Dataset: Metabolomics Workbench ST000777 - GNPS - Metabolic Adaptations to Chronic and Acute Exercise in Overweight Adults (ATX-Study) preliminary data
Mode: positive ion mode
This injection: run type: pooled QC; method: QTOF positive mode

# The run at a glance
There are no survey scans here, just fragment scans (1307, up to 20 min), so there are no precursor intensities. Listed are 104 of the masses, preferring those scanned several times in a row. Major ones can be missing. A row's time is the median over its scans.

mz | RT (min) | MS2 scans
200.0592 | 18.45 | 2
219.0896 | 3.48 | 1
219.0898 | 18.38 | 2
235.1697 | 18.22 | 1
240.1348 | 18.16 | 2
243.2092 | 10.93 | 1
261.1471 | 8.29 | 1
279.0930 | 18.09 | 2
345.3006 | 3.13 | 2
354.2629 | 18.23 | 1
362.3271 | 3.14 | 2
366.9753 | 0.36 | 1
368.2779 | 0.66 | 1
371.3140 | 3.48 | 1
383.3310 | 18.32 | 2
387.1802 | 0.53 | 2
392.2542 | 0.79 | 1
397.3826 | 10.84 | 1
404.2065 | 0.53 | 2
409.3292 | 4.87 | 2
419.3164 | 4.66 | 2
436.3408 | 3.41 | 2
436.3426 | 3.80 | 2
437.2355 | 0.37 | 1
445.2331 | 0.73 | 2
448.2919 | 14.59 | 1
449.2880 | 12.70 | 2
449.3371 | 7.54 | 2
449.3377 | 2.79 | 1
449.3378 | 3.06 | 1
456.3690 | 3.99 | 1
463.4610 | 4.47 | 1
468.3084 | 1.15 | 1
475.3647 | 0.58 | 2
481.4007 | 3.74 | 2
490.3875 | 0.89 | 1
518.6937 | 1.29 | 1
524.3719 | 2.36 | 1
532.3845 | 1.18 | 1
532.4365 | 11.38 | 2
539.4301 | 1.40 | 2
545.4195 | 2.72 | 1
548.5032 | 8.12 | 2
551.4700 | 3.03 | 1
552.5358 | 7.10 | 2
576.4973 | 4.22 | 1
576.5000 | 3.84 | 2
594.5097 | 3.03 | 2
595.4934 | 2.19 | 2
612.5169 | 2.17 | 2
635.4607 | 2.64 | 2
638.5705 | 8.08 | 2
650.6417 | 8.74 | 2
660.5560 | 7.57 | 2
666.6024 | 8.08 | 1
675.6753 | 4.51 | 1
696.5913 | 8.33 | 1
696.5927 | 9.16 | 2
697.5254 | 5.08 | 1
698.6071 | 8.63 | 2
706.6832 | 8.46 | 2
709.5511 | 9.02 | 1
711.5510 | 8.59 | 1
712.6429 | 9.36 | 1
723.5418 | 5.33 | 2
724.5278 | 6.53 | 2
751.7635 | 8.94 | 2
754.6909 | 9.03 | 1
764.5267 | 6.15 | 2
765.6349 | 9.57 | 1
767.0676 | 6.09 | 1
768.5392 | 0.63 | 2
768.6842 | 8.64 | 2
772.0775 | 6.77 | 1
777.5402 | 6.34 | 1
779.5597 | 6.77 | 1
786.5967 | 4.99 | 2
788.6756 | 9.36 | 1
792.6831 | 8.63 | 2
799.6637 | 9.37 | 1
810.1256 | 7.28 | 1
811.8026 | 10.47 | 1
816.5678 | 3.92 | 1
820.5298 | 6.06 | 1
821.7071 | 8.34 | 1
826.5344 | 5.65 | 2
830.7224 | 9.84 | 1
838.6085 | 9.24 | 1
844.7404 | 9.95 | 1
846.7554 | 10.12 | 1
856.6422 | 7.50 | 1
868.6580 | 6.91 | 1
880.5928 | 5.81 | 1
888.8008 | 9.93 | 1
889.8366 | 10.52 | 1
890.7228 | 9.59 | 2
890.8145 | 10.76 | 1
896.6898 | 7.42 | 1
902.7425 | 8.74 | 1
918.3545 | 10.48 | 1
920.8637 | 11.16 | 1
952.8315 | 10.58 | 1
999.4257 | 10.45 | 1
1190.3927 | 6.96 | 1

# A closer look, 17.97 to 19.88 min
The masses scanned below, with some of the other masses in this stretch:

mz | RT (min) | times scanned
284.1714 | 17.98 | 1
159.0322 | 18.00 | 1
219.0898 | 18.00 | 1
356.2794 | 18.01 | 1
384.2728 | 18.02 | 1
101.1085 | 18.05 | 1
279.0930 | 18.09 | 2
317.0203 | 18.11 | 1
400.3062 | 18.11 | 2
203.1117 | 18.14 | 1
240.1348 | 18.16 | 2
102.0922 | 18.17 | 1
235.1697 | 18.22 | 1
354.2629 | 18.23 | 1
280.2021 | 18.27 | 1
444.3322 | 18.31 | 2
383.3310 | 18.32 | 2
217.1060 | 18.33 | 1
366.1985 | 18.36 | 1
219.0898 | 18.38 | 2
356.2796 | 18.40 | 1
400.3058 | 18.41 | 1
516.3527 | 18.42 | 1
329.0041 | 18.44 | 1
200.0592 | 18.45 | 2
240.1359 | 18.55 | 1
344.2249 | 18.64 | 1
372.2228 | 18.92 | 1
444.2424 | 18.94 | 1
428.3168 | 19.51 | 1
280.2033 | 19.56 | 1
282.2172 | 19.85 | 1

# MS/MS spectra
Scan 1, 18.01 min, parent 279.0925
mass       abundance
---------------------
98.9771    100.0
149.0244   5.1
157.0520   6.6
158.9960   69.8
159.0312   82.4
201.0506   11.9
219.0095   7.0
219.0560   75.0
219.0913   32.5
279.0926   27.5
Reads as metal adduct ion. Estimated probability 0.62.

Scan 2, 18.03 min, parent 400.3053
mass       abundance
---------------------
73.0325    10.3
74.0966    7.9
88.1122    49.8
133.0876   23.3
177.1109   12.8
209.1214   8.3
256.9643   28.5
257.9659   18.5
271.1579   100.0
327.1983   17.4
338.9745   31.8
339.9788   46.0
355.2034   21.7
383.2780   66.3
Fragments with one fitting formula: 88.1122 C5H14N+, 74.0966 C4H12N+. Formula: undetermined. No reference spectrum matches.

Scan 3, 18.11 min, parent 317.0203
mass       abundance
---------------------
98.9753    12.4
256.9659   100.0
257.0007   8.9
Reads as inorganic or metal-containing ion. Estimated probability 0.80.

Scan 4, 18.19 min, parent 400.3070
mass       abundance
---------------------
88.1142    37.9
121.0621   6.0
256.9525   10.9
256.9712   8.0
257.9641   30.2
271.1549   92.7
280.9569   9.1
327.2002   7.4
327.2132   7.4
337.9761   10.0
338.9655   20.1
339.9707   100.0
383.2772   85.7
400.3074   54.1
The ion is C22H42NO5+. This scan alone may not settle the call.

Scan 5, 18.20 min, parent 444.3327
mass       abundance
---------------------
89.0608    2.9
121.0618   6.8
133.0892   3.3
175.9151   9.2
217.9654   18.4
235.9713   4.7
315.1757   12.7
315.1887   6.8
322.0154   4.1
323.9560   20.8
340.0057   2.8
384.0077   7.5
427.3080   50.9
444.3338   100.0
The ion is C24H46NO6+. This scan alone may not settle the call.

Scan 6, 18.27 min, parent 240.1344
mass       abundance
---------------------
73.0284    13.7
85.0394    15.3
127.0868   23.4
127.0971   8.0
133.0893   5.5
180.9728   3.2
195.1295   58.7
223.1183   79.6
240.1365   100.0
Fragments with one fitting formula: 85.0394 C3H5N2O+, 73.0284 C3H5O2+. Formula: undetermined. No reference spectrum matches.

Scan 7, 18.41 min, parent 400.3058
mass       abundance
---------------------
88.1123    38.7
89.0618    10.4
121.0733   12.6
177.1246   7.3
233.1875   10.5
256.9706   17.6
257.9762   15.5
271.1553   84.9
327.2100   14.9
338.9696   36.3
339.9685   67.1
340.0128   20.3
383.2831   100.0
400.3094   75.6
The ion is C22H42NO5+. This scan alone may not settle the call.

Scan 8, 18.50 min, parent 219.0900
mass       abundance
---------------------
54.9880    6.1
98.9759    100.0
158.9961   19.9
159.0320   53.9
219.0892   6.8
Reads as metal adduct ion. Estimated probability 0.71.

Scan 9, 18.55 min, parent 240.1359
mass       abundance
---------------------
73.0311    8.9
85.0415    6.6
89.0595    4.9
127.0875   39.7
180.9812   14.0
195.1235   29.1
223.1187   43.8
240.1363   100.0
Fragments with one fitting formula: 127.0875 C6H11N2O+, 89.0595 C4H9O2+. Formula: undetermined. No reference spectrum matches.

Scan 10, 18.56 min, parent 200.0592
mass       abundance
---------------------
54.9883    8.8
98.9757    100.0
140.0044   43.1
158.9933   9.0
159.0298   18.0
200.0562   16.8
Reads as calcium adduct ion (CaC7H14NO3+). Estimated probability 0.58.

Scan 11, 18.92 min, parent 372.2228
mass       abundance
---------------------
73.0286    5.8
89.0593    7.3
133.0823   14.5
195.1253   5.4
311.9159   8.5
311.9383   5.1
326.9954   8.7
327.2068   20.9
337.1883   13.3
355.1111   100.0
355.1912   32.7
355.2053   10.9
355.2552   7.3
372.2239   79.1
Neutral losses: H2O + NH3 to 337.1883. Fragments with one fitting formula: 89.0593 C4H9O2+, 73.0286 C3H5O2+. Formula: undetermined. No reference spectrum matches.

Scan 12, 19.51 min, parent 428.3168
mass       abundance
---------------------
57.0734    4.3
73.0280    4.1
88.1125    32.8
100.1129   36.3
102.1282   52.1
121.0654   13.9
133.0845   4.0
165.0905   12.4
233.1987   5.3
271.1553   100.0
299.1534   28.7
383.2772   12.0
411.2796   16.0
Fragments with one fitting formula: 121.0654 C8H9O+, 102.1282 C6H16N+, 100.1129 C6H14N+, 88.1125 C5H14N+. Formula: undetermined. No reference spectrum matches.

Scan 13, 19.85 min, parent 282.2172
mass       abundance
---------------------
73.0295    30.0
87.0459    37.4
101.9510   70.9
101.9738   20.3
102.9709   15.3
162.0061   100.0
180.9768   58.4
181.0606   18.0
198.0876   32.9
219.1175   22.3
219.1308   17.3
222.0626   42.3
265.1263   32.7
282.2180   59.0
Fragments with one fitting formula: 73.0295 C3H5O2+. Formula: undetermined. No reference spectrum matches.

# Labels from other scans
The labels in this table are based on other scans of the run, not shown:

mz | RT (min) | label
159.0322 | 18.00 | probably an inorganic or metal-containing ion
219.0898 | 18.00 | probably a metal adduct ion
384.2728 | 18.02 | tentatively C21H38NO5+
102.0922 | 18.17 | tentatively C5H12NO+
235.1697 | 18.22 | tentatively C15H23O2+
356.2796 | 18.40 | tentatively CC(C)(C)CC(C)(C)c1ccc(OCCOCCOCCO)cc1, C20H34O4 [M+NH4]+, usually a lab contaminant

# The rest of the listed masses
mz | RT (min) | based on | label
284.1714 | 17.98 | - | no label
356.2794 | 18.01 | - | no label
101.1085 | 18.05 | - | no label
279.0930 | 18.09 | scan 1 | probably a metal adduct ion
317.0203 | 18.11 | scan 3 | probably an inorganic or metal-containing ion
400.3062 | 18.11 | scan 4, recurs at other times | probably C22H42NO5+ (perhaps background, or a peak's tail)
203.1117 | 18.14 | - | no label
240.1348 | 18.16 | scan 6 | no label
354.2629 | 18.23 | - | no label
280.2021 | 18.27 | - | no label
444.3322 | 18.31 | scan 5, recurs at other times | probably C24H46NO6+ (perhaps background, or a peak's tail)
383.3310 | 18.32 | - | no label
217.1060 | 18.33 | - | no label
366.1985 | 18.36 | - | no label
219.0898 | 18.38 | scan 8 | probably a metal adduct ion
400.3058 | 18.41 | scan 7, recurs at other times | probably C22H42NO5+ (perhaps background, or a peak's tail)
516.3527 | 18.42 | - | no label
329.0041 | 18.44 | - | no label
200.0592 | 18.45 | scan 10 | probably a calcium adduct ion
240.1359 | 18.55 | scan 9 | no label
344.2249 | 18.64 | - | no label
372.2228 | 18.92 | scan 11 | no label
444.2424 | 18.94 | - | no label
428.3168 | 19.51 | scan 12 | no label
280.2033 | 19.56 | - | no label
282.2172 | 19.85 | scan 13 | no label